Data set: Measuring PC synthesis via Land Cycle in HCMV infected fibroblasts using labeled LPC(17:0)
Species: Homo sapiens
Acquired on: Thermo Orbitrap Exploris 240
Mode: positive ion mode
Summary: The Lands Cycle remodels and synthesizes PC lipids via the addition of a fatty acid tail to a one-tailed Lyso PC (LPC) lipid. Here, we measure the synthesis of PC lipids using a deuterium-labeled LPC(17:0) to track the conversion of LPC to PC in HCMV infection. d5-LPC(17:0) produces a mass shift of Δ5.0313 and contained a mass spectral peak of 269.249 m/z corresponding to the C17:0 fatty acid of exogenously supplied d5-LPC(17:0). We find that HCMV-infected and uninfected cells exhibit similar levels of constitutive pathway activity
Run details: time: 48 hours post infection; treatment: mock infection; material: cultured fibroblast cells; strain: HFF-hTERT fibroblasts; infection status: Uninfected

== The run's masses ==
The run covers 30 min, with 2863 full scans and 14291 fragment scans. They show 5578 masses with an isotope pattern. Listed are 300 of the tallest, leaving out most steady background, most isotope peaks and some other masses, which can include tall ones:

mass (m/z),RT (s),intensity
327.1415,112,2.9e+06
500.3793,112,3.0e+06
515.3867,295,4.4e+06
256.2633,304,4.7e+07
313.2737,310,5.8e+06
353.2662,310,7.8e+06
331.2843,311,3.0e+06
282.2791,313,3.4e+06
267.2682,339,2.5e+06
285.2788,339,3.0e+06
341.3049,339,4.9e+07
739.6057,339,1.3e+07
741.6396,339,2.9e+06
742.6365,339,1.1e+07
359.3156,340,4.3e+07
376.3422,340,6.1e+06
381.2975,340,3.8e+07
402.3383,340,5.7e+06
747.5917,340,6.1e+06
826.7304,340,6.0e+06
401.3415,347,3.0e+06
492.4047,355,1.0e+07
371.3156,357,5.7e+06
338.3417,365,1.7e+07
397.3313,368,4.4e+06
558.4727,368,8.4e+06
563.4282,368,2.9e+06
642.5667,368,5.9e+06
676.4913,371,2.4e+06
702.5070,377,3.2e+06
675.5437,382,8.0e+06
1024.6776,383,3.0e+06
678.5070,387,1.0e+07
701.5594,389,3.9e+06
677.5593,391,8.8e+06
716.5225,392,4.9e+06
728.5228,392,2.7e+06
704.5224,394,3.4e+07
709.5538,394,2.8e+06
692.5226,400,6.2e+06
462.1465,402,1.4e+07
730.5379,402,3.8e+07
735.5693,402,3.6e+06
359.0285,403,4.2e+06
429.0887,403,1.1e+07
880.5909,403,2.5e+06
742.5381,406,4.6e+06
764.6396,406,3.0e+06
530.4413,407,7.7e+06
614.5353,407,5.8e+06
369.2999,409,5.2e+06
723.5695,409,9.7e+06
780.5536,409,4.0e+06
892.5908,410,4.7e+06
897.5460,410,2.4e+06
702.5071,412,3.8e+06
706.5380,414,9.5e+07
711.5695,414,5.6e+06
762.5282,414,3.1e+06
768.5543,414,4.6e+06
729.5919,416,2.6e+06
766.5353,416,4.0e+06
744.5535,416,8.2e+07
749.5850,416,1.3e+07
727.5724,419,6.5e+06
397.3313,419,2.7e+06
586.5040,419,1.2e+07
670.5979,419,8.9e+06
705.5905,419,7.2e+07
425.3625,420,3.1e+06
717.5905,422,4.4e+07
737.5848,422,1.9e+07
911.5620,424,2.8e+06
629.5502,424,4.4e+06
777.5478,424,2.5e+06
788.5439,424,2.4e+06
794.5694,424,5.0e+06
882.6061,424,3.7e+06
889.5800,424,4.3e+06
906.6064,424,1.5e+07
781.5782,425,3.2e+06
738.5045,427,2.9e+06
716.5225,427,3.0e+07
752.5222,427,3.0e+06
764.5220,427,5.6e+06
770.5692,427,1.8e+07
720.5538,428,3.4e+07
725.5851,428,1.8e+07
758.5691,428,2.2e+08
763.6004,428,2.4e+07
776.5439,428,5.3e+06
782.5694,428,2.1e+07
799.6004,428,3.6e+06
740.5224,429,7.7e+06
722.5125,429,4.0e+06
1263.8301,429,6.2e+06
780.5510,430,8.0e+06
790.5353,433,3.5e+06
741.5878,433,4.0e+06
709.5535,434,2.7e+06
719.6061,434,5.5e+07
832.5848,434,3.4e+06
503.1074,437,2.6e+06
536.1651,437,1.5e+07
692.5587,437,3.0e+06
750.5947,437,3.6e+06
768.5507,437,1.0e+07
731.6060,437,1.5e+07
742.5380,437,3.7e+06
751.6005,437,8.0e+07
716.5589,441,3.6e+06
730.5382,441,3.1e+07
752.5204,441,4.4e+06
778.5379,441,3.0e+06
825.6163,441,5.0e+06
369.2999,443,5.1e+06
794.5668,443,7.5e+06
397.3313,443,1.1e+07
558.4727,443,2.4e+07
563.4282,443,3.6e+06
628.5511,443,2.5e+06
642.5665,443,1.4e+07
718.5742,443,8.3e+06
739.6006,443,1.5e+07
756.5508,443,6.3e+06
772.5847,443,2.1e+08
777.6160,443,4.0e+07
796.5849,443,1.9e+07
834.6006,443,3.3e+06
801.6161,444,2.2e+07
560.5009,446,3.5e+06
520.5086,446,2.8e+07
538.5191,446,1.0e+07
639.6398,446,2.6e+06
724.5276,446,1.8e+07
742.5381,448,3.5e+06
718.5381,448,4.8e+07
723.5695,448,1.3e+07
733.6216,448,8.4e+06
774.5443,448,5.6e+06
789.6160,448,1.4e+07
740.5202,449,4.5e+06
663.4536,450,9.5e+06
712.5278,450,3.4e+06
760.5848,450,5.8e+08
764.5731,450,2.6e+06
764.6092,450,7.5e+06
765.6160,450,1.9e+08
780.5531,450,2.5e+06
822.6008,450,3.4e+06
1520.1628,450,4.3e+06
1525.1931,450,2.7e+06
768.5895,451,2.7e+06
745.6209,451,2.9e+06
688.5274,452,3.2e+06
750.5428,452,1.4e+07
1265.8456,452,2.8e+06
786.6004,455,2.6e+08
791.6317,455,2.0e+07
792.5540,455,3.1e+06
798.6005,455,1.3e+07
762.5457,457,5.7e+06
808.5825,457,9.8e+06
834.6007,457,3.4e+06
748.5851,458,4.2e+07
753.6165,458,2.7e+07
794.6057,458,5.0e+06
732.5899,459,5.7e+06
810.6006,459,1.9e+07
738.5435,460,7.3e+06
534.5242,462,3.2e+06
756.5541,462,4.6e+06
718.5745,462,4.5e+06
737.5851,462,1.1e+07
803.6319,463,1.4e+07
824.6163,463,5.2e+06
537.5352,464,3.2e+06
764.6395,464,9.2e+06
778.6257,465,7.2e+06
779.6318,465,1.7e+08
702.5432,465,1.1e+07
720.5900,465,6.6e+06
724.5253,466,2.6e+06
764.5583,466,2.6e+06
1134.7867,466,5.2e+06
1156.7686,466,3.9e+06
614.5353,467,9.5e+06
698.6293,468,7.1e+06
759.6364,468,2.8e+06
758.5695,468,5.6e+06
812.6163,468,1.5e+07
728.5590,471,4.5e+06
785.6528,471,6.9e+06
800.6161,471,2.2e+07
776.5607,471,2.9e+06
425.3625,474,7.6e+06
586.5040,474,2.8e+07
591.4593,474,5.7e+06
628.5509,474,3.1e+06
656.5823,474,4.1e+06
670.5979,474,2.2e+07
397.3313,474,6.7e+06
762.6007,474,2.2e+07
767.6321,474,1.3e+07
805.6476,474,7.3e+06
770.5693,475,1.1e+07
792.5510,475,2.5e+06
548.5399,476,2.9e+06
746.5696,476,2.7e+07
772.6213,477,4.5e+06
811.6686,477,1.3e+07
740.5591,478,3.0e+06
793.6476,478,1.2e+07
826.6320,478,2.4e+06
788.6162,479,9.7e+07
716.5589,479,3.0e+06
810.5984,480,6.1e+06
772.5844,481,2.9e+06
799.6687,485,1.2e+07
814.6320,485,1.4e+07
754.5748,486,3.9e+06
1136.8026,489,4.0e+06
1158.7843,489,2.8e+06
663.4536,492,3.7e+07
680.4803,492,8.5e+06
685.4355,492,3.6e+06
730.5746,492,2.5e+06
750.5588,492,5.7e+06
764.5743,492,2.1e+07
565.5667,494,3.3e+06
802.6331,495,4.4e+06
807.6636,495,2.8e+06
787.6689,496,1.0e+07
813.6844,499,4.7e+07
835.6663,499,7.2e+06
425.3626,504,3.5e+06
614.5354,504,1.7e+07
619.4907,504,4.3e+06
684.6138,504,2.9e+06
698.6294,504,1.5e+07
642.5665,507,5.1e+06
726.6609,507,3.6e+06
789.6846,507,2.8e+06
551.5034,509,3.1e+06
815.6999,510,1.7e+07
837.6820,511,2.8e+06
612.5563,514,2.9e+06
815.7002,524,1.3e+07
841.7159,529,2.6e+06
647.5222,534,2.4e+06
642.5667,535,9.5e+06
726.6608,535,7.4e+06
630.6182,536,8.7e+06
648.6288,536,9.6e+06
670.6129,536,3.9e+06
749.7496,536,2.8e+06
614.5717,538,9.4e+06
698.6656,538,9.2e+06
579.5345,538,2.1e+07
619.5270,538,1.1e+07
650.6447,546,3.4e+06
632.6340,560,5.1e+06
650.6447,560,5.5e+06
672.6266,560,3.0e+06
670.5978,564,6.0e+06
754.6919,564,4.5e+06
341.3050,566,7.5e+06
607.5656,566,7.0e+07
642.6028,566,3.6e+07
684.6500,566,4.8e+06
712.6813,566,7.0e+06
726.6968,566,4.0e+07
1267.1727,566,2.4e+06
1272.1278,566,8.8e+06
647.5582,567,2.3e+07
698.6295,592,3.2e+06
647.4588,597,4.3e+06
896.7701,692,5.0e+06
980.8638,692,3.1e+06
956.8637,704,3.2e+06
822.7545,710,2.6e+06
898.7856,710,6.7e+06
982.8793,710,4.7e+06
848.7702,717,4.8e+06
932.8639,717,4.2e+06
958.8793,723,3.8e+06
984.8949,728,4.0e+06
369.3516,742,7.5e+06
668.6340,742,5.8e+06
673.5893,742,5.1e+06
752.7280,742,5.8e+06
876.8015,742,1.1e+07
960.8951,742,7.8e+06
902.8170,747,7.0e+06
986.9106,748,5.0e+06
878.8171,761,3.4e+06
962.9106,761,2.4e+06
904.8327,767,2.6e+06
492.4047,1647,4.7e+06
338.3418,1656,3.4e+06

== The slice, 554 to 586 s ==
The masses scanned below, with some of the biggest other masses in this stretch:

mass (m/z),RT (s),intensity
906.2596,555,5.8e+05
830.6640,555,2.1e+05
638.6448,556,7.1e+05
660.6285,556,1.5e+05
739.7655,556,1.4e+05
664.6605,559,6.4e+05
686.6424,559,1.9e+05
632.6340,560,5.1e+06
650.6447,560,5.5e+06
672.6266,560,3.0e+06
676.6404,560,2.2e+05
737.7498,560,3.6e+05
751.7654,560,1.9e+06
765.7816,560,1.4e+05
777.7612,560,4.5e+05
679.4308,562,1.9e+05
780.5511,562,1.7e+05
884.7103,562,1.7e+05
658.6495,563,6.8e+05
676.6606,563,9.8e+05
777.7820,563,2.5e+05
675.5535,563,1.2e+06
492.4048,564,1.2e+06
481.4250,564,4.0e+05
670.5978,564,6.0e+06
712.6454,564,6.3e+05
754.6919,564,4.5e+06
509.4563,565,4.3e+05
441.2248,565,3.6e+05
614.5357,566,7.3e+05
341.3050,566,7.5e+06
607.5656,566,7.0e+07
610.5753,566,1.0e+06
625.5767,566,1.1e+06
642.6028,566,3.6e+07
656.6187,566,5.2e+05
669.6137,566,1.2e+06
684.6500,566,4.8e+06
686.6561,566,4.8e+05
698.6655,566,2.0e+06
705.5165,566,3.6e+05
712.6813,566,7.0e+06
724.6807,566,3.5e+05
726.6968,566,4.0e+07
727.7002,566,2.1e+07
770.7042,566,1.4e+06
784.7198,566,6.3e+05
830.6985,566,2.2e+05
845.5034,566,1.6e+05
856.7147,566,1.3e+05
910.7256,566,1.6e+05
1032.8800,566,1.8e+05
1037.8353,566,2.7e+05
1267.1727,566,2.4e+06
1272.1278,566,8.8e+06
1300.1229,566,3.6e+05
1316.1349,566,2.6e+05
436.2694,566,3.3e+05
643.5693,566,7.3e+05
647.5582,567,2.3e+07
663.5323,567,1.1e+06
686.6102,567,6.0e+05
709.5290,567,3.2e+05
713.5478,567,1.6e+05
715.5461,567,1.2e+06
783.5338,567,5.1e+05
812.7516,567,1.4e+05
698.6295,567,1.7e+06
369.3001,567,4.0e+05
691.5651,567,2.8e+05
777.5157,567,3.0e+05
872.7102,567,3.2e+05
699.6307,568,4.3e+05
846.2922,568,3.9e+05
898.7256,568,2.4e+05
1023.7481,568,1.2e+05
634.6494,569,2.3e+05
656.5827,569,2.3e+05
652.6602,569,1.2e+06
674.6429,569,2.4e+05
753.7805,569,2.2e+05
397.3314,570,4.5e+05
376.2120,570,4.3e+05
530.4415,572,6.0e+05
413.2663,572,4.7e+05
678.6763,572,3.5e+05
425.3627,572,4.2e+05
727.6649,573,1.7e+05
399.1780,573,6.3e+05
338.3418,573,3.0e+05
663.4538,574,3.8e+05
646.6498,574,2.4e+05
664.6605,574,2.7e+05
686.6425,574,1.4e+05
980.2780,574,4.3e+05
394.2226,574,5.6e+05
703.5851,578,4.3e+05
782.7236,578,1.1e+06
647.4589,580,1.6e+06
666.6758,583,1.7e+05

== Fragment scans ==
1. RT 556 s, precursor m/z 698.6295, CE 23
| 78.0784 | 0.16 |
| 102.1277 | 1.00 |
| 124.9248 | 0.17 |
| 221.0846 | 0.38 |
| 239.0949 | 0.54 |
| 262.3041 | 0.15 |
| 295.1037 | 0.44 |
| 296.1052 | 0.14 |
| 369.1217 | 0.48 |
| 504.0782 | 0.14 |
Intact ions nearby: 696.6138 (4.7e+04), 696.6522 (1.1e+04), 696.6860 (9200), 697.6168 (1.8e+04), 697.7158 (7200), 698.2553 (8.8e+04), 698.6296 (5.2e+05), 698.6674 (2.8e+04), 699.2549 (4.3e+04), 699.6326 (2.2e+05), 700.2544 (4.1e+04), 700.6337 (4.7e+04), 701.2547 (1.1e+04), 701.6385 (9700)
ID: Tentative composition C42H84NO6+. This scan alone may not settle the call.

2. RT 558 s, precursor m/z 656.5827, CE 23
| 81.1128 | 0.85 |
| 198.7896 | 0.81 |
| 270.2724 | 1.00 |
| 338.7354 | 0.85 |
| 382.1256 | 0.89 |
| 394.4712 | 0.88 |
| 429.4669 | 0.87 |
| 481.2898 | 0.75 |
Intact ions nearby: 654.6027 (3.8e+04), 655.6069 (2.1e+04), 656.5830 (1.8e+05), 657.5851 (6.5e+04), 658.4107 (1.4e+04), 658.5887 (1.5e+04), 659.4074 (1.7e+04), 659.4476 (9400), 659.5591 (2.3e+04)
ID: Tentative composition C39H78NO6+. This scan alone may not settle the call. Much of the strong signal is not assigned to this ion.

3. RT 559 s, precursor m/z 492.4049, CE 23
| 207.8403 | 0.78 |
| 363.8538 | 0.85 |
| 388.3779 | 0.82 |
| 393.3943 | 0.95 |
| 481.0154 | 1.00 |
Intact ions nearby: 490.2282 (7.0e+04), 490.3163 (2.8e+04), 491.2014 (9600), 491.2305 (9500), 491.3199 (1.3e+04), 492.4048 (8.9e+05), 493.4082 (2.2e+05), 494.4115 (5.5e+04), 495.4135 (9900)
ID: Tentative composition C30H54NO4+. This scan alone may not settle the call. Much of the strong signal is not assigned to this ion.

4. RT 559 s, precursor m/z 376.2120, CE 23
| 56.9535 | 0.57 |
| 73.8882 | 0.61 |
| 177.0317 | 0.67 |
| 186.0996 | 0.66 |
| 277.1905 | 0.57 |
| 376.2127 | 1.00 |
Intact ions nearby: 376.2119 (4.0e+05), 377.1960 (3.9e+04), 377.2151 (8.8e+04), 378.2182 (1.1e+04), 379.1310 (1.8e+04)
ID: Tentative composition C21H30NO5+. This scan alone may not settle the call. Much of the strong signal is not assigned to this ion.

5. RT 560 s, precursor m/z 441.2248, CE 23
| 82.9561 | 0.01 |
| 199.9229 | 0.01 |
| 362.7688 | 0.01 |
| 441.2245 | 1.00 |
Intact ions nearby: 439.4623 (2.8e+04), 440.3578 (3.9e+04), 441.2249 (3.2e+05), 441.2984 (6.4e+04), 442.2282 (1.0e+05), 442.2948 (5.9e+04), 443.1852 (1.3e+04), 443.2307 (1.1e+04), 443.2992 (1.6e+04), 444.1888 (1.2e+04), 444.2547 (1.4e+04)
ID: Tentative composition C24H34NaO6+. Another ion of the same compound would help confirm this.

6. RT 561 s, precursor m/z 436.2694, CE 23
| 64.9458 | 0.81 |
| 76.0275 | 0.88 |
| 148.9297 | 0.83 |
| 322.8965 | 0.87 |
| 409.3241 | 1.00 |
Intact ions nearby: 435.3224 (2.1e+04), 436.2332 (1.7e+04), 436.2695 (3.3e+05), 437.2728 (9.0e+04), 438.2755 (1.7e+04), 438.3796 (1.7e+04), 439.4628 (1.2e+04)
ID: Tentative composition C24H38NO6+. This scan alone may not settle the call. Much of the strong signal is not assigned to this ion.

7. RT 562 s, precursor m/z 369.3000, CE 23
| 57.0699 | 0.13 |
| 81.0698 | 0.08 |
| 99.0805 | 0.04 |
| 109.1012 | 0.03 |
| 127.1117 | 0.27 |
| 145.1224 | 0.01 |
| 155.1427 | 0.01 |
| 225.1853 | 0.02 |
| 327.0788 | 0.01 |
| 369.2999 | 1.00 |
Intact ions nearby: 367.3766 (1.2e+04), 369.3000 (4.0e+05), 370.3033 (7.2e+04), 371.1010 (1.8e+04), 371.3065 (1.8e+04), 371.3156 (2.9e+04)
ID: Composition C22H41O4+; not identified further. Class: Fatty Acyls.
Peak formulas, by exact mass: 57.0699 C4H9+; 81.0698 C6H9+; 99.0805 C6H11O+; 109.1012 C8H13+; 127.1117 C8H15O+; 145.1224 C8H17O2+; 225.1853 C14H25O2+; 369.2999 C22H41O4+ (precursor)

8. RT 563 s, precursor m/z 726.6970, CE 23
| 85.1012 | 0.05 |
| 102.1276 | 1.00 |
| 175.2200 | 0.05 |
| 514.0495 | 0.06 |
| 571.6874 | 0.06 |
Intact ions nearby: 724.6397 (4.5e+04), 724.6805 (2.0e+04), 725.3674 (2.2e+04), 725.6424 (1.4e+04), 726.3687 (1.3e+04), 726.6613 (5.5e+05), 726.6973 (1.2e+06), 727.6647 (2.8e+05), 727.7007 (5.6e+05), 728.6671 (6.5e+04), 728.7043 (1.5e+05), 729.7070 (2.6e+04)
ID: Composition C45H92NO5+; not identified further.
Peak formulas, by exact mass: 85.1012 C6H13+

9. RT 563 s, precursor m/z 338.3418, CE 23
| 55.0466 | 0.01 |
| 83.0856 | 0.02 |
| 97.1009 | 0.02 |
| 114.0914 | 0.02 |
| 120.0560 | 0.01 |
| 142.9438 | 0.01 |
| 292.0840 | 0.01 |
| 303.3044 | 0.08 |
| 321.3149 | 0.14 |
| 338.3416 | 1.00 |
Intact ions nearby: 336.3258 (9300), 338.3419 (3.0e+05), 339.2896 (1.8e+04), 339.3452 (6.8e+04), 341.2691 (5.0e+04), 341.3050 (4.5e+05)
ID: Tentatively the lipid FA 22:1 amide (C22H43NO, [M+H]+).
Peak formulas, by exact mass: 83.0856 C6H11+; 97.1009 C7H13+; 114.0914 C6H12NO+; 303.3044 C22H39+ (loss of H2O + NH3); 321.3149 C22H41O+ (loss of NH3); 338.3416 C22H44NO+ (precursor)

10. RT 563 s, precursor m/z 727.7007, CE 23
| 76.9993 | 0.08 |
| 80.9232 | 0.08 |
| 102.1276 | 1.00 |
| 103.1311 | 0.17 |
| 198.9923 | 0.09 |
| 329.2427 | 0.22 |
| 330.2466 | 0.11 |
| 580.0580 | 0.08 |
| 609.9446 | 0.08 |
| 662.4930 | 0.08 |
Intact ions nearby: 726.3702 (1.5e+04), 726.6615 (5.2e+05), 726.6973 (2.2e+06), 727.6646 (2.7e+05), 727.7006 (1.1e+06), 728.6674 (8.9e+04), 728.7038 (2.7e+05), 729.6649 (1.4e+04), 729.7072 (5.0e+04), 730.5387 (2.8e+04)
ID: Tentative composition C45H92NO5+. What was isolated is the M+1 isotope of that ion.

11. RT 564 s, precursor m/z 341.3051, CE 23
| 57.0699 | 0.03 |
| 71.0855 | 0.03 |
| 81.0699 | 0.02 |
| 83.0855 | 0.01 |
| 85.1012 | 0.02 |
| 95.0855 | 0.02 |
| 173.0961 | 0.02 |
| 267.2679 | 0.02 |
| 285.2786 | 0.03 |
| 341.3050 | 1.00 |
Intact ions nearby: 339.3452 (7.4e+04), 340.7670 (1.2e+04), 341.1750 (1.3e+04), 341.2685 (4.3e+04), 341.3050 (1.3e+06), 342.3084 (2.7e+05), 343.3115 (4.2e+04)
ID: Composition C21H41O3+; not identified further. Class: Glycerolipids.
Peak formulas, by exact mass: 57.0699 C4H9+; 71.0855 C5H11+; 81.0699 C6H9+; 83.0855 C6H11+; 85.1012 C6H13+; 95.0855 C7H11+; 267.2679 C18H35O+ (loss of C3H6O2); 285.2786 C18H37O2+ (loss of C3H4O); 341.3050 C21H41O3+ (precursor)

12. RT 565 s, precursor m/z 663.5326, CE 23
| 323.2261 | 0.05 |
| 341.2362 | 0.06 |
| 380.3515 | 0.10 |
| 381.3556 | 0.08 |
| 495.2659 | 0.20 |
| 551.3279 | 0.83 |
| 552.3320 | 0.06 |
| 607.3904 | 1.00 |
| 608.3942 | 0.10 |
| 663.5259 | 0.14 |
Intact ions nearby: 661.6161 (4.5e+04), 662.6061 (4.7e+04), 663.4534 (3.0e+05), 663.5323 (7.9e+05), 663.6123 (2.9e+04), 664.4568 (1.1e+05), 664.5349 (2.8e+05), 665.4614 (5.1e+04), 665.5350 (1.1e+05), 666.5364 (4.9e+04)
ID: Composition C39H76KO5+; not identified further. Another ion of the same compound would help confirm this. Much of the strong signal is not assigned to this ion.

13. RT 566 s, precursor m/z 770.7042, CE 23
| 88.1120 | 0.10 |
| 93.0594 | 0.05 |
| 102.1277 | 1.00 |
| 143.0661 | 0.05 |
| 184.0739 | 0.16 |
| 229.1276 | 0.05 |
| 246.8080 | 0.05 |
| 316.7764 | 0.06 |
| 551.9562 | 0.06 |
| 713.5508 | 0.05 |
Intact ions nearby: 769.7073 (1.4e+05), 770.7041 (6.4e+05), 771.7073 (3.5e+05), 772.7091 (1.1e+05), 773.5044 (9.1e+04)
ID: No annotation.

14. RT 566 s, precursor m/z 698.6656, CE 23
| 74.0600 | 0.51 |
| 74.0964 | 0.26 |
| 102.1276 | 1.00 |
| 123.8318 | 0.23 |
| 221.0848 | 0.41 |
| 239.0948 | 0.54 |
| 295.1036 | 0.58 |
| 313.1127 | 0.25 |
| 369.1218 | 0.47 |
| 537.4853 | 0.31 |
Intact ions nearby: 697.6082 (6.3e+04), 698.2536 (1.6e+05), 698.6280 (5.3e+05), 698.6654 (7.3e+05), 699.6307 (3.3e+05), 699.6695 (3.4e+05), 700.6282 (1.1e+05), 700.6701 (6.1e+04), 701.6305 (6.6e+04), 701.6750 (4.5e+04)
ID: Tentative composition C43H88NO5+. This scan alone may not settle the call.

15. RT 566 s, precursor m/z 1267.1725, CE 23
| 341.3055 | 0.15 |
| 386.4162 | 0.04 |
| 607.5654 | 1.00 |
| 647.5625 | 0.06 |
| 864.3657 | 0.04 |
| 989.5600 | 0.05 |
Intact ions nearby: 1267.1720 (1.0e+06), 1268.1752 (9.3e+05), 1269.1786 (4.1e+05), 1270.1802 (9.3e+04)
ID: Composition C78H156NO10+; not identified further. Another ion of the same compound would help confirm this. Much of the strong signal is not assigned to this ion.

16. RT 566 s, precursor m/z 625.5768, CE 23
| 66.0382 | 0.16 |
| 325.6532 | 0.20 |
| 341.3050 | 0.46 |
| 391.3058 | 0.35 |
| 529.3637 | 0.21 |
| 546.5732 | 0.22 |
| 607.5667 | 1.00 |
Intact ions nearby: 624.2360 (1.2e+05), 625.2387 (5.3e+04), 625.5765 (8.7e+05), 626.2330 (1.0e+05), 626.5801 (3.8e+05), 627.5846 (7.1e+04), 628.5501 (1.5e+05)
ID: Appears at about the same time as scan 12, and the two masses fit one molecule, C39H76O5, as [M+K]+ there and [M+H]+ here. The ion is then C39H77O5+.
Peak formulas, by exact mass: 341.3050 C21H41O3+; 607.5667 C39H75O4+ (loss of H2O)

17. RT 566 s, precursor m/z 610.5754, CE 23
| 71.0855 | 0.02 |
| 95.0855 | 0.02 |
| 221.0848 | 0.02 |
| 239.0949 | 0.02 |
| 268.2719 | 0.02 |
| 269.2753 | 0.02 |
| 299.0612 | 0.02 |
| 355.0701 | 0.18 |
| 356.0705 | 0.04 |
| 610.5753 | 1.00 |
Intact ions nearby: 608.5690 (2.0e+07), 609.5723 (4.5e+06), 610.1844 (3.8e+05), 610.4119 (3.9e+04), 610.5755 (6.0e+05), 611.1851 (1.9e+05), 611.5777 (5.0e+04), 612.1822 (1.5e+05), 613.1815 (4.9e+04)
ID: Reads as siloxane background ion. The spectrum may be mixed.

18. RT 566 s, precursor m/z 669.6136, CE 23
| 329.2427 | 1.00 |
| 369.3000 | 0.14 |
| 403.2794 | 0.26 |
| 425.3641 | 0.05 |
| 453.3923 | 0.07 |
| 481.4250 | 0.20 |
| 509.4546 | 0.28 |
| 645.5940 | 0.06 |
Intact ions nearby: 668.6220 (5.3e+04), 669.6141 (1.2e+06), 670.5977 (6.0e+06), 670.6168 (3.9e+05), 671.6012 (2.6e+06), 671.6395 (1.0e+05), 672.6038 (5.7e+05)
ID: Tentative formulas, best first: C40H81N2O5+ 0.31.

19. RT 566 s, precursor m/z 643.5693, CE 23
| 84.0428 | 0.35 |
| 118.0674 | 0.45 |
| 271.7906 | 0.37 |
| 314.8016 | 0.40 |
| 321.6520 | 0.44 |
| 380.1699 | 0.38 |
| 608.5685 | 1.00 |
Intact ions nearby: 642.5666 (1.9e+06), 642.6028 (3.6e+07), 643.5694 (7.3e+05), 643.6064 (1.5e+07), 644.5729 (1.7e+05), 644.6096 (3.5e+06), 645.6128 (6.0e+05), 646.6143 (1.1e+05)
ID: Composition C38H76NO6+; not identified further. What was isolated is the M+1 isotope of that ion. The spectrum may be mixed.

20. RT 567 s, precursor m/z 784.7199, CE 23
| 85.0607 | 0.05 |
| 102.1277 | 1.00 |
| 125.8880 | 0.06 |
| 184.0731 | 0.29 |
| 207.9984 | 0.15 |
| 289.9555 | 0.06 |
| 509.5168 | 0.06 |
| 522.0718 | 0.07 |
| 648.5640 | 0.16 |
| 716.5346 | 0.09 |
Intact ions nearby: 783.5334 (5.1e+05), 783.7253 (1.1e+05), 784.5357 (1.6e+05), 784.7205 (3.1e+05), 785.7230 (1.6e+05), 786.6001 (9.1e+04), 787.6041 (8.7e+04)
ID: Unassigned.

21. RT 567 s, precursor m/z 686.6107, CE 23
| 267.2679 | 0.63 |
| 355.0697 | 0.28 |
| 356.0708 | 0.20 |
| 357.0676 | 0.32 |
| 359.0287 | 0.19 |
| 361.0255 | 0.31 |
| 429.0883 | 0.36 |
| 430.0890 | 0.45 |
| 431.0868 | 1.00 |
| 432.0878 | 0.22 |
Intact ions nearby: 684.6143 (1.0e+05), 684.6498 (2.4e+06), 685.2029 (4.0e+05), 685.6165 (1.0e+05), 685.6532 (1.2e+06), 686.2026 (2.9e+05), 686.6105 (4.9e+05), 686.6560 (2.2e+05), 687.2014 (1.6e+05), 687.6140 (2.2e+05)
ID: Unknown. The spectrum may be mixed.

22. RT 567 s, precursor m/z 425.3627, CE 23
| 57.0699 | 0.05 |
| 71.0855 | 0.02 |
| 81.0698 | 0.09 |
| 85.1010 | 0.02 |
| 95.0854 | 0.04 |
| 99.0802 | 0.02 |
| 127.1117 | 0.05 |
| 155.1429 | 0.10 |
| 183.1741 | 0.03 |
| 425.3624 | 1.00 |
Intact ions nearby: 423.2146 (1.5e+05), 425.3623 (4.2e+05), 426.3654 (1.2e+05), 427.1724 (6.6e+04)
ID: Composition C26H49O4+; not identified further. Possibly formed in the source.
Peak formulas, by exact mass: 57.0699 C4H9+; 71.0855 C5H11+; 81.0698 C6H9+; 85.1010 C6H13+; 95.0854 C7H11+; 99.0802 C6H11O+; 127.1117 C8H15O+; 155.1429 C10H19O+; 183.1741 C12H23O+; 425.3624 C26H49O4+ (precursor)

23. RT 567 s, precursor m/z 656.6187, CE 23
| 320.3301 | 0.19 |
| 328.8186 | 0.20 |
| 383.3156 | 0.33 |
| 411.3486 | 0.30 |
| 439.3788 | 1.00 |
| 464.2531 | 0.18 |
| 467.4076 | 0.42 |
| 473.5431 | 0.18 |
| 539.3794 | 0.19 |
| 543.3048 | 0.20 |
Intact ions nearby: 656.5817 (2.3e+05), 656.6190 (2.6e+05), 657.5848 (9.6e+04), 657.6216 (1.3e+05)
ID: Tentative composition C40H82NO5+. Much of the strong signal is not assigned to this ion.

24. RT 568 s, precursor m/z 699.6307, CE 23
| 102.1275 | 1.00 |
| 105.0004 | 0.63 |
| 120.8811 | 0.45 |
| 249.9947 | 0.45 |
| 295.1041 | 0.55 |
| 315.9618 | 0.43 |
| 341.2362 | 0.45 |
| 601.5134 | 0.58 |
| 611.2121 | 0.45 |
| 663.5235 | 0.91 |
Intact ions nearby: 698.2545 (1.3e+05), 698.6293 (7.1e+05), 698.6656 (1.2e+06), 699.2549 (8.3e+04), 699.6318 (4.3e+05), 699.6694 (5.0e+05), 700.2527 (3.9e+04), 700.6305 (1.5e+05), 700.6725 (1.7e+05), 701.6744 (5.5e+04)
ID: Tentative composition C42H84NO6+. What was isolated is the M+1 isotope of that ion. The spectrum may be mixed.

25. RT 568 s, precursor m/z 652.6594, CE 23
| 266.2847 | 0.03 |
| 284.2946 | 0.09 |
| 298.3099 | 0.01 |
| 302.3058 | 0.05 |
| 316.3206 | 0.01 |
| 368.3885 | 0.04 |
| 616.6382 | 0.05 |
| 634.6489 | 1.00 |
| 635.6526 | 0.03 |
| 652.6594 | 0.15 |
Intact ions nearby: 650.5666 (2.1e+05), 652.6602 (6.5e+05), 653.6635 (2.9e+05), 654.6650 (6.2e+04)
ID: [M+H]+ of Cer 42:0;O2, C42H85NO3; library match, given at the level the spectrum supports. Belongs to ceramide.
Peak formulas, by exact mass: 266.2847 C18H36N+; 284.2946 C18H38NO+; 302.3058 C18H40NO2+; 368.3885 C24H50NO+; 616.6382 C42H82NO+ (loss of 2 H2O); 634.6489 C42H84NO2+ (loss of H2O); 652.6594 C42H86NO3+ (precursor)

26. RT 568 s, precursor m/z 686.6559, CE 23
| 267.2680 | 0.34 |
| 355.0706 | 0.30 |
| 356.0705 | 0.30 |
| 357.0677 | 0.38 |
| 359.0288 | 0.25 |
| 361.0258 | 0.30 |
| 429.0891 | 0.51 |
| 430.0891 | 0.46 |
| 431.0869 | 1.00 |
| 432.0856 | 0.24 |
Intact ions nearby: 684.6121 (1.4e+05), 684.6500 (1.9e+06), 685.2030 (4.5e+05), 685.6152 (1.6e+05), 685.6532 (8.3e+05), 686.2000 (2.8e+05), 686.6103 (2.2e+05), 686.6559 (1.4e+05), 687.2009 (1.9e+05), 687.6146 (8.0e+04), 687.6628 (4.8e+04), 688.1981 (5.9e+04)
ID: No annotation. The spectrum may be mixed.

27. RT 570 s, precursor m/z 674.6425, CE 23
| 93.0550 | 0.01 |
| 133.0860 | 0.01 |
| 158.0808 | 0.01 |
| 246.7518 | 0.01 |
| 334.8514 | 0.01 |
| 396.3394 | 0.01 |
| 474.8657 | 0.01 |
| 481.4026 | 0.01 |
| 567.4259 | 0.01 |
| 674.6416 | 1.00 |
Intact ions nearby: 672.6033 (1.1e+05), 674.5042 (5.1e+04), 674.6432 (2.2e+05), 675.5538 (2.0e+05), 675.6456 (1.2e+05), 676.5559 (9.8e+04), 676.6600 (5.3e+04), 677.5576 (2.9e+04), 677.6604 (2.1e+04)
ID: Elutes with scan 25, and the two masses fit one molecule, C42H85NO3, as [M+H]+ there and [M+Na]+ here. So this ion is probably C42H85NNaO3+.

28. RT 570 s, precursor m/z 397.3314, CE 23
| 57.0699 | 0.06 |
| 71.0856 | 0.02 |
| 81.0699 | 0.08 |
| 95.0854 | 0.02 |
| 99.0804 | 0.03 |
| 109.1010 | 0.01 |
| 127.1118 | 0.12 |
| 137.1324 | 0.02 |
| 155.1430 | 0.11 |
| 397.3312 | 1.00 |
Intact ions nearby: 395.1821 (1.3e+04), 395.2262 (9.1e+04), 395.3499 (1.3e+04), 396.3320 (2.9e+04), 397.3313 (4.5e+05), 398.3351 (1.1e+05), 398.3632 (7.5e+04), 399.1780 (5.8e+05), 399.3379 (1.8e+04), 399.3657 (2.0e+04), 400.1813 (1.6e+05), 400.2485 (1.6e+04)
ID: Composition C24H45O4+; not identified further. Class: Fatty Acyls.
Peak formulas, by exact mass: 57.0699 C4H9+; 71.0856 C5H11+; 81.0699 C6H9+; 95.0854 C7H11+; 99.0804 C6H11O+; 109.1010 C8H13+; 127.1118 C8H15O+; 137.1324 C10H17+; 155.1430 C10H19O+; 397.3312 C24H45O4+ (precursor)

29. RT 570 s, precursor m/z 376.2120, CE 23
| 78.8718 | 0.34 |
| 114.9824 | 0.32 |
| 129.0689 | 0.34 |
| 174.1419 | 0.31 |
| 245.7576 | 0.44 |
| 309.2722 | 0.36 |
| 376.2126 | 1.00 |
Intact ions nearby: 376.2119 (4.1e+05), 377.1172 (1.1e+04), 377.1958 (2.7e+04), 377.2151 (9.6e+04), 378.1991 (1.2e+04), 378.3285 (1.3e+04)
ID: Tentative composition C21H30NO5+. This scan alone may not settle the call.

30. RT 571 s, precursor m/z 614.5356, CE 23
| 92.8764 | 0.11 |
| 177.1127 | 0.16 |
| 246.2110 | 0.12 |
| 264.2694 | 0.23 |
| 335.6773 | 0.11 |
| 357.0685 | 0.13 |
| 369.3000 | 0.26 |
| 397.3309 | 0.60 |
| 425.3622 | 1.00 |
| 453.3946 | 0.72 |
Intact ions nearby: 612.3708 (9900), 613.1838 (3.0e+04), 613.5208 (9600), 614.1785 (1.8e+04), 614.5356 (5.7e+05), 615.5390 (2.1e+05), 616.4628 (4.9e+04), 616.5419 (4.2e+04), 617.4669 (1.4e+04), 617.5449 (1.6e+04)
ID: Composition C36H72NO6+; not identified further. Class: Glycerolipids.
Peak formulas, by exact mass: 264.2694 C18H34N+; 369.3000 C22H41O4+; 397.3309 C24H45O4+; 425.3622 C26H49O4+; 453.3946 C28H53O4+

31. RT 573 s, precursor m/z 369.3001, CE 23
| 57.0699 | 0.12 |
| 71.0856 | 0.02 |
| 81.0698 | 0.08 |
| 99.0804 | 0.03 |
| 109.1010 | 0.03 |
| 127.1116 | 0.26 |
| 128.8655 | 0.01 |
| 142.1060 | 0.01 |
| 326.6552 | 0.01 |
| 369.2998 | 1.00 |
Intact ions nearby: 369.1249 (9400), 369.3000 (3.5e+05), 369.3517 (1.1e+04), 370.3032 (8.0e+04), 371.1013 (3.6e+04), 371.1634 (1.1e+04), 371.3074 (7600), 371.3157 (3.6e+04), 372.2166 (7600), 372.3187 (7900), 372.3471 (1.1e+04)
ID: Composition C22H41O4+; not identified further. Class: Fatty Acyls. Possibly formed in the source.
Peak formulas, by exact mass: 57.0699 C4H9+; 71.0856 C5H11+; 81.0698 C6H9+; 99.0804 C6H11O+; 109.1010 C8H13+; 127.1116 C8H15O+; 369.2998 C22H41O4+ (precursor)

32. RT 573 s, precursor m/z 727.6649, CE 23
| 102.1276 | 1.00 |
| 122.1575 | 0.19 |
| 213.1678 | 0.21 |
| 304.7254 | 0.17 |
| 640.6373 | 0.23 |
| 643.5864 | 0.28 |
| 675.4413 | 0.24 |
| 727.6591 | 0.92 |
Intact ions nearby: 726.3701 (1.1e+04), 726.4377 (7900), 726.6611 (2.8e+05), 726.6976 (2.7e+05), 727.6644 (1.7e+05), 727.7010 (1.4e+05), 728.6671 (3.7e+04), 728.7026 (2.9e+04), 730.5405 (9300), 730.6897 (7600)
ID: Tentative composition C44H88NO6+. What was isolated is the M+1 isotope of that ion.

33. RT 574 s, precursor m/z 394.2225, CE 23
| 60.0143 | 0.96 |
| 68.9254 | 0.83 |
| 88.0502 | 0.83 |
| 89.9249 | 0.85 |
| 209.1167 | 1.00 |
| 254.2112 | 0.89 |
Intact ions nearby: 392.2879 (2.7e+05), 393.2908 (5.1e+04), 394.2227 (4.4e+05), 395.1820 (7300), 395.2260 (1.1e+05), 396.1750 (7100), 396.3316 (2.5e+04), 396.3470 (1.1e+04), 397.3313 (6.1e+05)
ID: Tentative composition C21H32NO6+. Another ion of the same compound would help confirm this.

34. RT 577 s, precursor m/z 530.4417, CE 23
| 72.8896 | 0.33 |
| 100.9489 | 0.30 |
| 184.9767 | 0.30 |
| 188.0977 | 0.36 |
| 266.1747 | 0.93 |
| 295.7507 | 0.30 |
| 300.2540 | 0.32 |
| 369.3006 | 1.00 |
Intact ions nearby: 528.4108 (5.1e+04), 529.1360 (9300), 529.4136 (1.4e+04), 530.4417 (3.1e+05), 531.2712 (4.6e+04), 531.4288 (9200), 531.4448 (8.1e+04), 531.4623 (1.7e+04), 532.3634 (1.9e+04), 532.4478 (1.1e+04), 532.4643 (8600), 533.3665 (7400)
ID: Tentative composition C30H60NO6+. This scan alone may not settle the call.
Peak formulas, by exact mass: 266.1747 C15H24NO3+; 300.2540 C17H34NO3+; 369.3006 C22H41O4+

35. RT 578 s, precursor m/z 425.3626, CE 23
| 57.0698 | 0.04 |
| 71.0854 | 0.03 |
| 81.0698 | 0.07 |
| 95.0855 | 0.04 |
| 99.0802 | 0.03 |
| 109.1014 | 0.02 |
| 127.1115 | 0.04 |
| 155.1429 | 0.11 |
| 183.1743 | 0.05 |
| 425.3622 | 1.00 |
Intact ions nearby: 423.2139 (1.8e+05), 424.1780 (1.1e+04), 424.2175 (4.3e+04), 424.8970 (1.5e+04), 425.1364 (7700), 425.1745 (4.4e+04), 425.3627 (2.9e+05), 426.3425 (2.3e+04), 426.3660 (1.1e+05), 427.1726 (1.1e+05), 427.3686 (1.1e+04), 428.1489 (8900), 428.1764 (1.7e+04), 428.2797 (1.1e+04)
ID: Composition C26H49O4+; not identified further. Possibly formed in the source.
Peak formulas, by exact mass: 57.0698 C4H9+; 71.0854 C5H11+; 81.0698 C6H9+; 95.0855 C7H11+; 99.0802 C6H11O+; 109.1014 C8H13+; 127.1115 C8H15O+; 155.1429 C10H19O+; 183.1743 C12H23O+; 425.3622 C26H49O4+ (precursor)

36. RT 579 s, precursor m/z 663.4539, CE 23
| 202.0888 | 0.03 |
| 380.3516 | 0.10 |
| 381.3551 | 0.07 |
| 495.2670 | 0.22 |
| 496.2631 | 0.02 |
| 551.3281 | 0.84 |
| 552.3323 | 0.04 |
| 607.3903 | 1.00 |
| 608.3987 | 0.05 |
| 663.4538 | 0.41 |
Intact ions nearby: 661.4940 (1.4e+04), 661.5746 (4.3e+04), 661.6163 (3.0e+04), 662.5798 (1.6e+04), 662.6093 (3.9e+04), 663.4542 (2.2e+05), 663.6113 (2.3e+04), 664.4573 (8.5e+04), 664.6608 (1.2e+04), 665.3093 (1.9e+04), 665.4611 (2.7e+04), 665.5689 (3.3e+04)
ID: C42H63O4P, [M+H]+: Tris(2,4-di-tert-butylphenyl)phosphate or an isomer (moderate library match). CC(C)(C)c1ccc(OP(=O)(Oc2ccc(C(C)(C)C)cc2C(C)(C)C)Oc2ccc(C(C)(C)C)cc2C(C)(C)C)c(C(C)(C)C)c1. (Organic acids and derivatives / Organic phosphoric acids and derivatives).
Peak formulas, by exact mass: 495.2670 C30H40O4P+; 551.3281 C34H48O4P+; 607.3903 C38H56O4P+ (loss of C4H8); 663.4538 C42H64O4P+ (precursor)

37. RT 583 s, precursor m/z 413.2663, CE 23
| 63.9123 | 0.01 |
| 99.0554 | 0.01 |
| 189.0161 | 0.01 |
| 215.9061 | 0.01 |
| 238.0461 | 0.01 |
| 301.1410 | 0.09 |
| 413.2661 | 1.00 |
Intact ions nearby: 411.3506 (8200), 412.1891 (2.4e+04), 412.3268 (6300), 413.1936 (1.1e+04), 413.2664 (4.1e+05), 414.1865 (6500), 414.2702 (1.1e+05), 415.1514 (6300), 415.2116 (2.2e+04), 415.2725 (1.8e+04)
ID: Tentatively Dioctyl Phthalate, CCCCCCCCOC(=O)c1ccccc1C(=O)OCCCCCCCC or a related isomer (C24H38O4, [M+Na]+). Class: Benzene and substituted derivatives.
Peak formulas, by exact mass: 189.0161 C8H6NaO4+; 301.1410 C16H22NaO4+; 413.2661 C24H38NaO4+ (precursor)

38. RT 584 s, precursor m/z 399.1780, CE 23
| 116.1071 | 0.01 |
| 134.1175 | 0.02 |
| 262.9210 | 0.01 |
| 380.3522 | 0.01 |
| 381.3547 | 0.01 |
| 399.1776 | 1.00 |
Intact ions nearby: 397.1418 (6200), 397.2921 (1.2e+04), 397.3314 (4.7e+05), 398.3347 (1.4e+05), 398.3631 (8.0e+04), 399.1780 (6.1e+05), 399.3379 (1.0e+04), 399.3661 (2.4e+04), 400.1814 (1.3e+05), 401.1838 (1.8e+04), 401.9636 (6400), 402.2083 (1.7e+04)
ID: Not annotated.

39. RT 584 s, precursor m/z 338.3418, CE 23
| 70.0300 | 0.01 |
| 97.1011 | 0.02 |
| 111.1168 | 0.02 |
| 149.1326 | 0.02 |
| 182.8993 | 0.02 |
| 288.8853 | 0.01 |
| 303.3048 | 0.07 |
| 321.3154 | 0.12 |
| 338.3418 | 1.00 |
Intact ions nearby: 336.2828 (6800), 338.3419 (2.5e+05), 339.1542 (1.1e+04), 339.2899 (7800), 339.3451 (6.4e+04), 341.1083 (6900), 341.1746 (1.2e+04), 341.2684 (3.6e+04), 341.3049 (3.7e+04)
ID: Composition C22H44NO+; not identified further.
Peak formulas, by exact mass: 97.1011 C7H13+; 111.1168 C8H15+; 149.1326 C11H17+; 303.3048 C22H39+ (loss of H2O + NH3); 321.3154 C22H41O+ (loss of NH3); 338.3418 C22H44NO+ (precursor)

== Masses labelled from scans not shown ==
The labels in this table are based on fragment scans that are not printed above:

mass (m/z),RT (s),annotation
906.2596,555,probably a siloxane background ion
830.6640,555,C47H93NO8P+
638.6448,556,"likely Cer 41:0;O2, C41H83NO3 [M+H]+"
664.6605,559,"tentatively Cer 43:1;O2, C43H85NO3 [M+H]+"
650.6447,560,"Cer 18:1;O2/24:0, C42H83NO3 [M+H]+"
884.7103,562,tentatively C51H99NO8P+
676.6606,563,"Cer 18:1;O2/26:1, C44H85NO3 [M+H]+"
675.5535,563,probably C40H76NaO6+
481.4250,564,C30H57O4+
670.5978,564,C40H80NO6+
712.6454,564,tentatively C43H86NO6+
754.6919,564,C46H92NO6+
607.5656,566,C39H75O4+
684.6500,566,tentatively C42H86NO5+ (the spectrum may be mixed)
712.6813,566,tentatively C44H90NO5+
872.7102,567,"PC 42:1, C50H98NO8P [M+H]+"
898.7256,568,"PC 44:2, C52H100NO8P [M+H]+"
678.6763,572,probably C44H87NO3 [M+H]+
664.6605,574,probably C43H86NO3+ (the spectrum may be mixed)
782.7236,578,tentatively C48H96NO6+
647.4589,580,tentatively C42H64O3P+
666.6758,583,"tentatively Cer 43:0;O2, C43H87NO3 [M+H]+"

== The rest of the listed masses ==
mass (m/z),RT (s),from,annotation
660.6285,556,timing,probably [M+Na]+ of the molecule that gives 638.6448 (likely Cer 41:0;O2)
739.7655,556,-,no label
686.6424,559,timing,probably [M+Na]+ of the molecule that gives 664.6605 (tentatively Cer 43:1;O2)
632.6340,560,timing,probably [M+H-H2O]+ of the molecule that gives 650.6447 (Cer 18:1;O2/24:0)
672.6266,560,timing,probably [M+Na]+ of the molecule that gives 650.6447 (Cer 18:1;O2/24:0)
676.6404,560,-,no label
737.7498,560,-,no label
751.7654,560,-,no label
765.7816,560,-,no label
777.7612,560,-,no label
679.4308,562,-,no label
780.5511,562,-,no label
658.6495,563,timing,probably [M+H-H2O]+ of the molecule that gives 676.6606 (Cer 18:1;O2/26:1)
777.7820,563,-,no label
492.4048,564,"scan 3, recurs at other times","tentatively C30H54NO4+ (the spectrum may be mixed) (perhaps background, or a peak's tail)"
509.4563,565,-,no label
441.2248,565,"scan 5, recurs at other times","tentatively C24H34NaO6+ (perhaps background, or a peak's tail)"
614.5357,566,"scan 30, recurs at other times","C36H72NO6+ (perhaps background, or a peak's tail)"
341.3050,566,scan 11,C21H41O3+
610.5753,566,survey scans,probably an isotope peak of 607.5656
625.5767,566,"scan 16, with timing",probably [M+H]+ of the molecule that gives 663.5323 (C39H76O5)
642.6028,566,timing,probably [M+NH4]+ of the molecule that gives 663.5323 (C39H76O5)
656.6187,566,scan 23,tentatively C40H82NO5+ (the spectrum may be mixed)
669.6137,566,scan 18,no label
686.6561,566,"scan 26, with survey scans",probably an isotope peak of 684.6500
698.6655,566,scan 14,tentatively C43H88NO5+
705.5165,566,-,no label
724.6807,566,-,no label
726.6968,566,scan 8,C45H92NO5+
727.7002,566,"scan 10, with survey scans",probably an isotope peak of 726.6968
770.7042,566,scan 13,no label
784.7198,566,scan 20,no label
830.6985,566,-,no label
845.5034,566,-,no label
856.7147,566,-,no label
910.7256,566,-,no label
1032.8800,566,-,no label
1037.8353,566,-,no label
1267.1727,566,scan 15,probably C78H156NO10+ (the spectrum may be mixed)
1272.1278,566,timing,probably [2M+Na]+ of the molecule that gives 663.5323 (C39H76O5)
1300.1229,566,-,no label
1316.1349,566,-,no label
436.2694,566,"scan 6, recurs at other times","tentatively C24H38NO6+ (the spectrum may be mixed) (perhaps background, or a peak's tail)"
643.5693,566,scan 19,perhaps an isotope peak of C38H76NO6+
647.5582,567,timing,probably [M+Na]+ of the molecule that gives 663.5323 (C39H76O5)
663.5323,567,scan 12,"probably C39H76KO5+ (the spectrum may be mixed), which with 625.5767, 647.5582, 642.6028 and 1272.1278 fits [M+K]+ of C39H76O5"
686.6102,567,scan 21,no label
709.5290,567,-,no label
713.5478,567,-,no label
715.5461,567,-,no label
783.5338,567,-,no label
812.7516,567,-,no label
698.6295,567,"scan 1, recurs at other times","tentatively C42H84NO6+ (perhaps background, or a peak's tail)"
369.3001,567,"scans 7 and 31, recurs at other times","C22H41O4+ (perhaps background, or a peak's tail)"
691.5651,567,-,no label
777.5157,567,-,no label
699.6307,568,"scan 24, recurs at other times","perhaps an isotope peak of C42H84NO6+ (perhaps background, or a peak's tail)"
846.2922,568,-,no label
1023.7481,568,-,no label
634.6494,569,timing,probably [M+H-H2O]+ of the molecule that gives 652.6602 (putatively Cer 42:0;O2)
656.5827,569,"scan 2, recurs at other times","tentatively C39H78NO6+ (the spectrum may be mixed) (perhaps background, or a peak's tail)"
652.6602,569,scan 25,"putatively Cer 42:0;O2, C42H85NO3 [M+H]+"
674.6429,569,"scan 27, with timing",probably [M+Na]+ of the molecule that gives 652.6602 (putatively Cer 42:0;O2)
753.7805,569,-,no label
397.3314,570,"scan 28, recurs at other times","C24H45O4+ (perhaps background, or a peak's tail)"
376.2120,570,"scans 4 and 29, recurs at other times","tentatively C21H30NO5+ (the spectrum may be mixed) (perhaps background, or a peak's tail)"
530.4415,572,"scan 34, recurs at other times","tentatively C30H60NO6+ (perhaps background, or a peak's tail)"
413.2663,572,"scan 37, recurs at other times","tentatively Dioctyl Phthalate or an isomer, C24H38O4 [M+Na]+, usually a lab contaminant (perhaps background, or a peak's tail)"
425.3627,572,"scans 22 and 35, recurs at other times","C26H49O4+ (perhaps background, or a peak's tail)"
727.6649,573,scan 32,perhaps an isotope peak of C44H88NO6+
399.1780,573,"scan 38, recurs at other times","no label (perhaps background, or a peak's tail)"
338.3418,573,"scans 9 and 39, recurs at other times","tentatively FA 22:1 amide, C22H43NO [M+H]+, usually a lab contaminant (perhaps background, or a peak's tail)"
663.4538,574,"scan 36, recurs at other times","tentatively Tris(2,4-di-tert-butylphenyl)phosphate or an isomer, C42H63O4P [M+H]+, usually a lab contaminant (perhaps background, or a peak's tail)"
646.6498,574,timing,probably [M+H-H2O]+ of the molecule that gives 664.6605 (C43H85NO3)
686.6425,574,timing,probably [M+Na]+ of the molecule that gives 664.6605 (C43H85NO3)
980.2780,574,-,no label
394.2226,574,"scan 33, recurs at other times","tentatively C21H32NO6+ (perhaps background, or a peak's tail)"
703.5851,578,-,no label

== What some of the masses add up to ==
- At 556 s, 2 masses probably come from one molecule, likely Cer 41:0;O2 (C41H83NO3): 638.6448 [M+H]+ and 660.6285 [M+Na]+.
- At 559 s, 2 masses probably come from one molecule, tentatively Cer 43:1;O2 (C43H85NO3): 664.6605 [M+H]+ and 686.6424 [M+Na]+.
- At 560 s, 3 masses probably come from one molecule, Cer 18:1;O2/24:0 (C42H83NO3): 650.6447 [M+H]+, 672.6266 [M+Na]+ and 632.6340 [M+H-H2O]+.
- At 563 s, 2 masses probably come from one molecule, Cer 18:1;O2/26:1 (C44H85NO3): 676.6606 [M+H]+ and 658.6495 [M+H-H2O]+.
- At 567 s, 5 masses probably come from one molecule, C39H76O5: 663.5323 [M+K]+, 625.5767 [M+H]+, 647.5582 [M+Na]+, 642.6028 [M+NH4]+ and 1272.1278 [2M+Na]+.
- At 569 s, 3 masses probably come from one molecule, putatively Cer 42:0;O2 (C42H85NO3): 652.6602 [M+H]+, 674.6429 [M+Na]+ and 634.6494 [M+H-H2O]+.
- At 574 s, 3 masses probably come from one molecule, C43H85NO3: 664.6605 [M+H]+, 686.6425 [M+Na]+ and 646.6498 [M+H-H2O]+.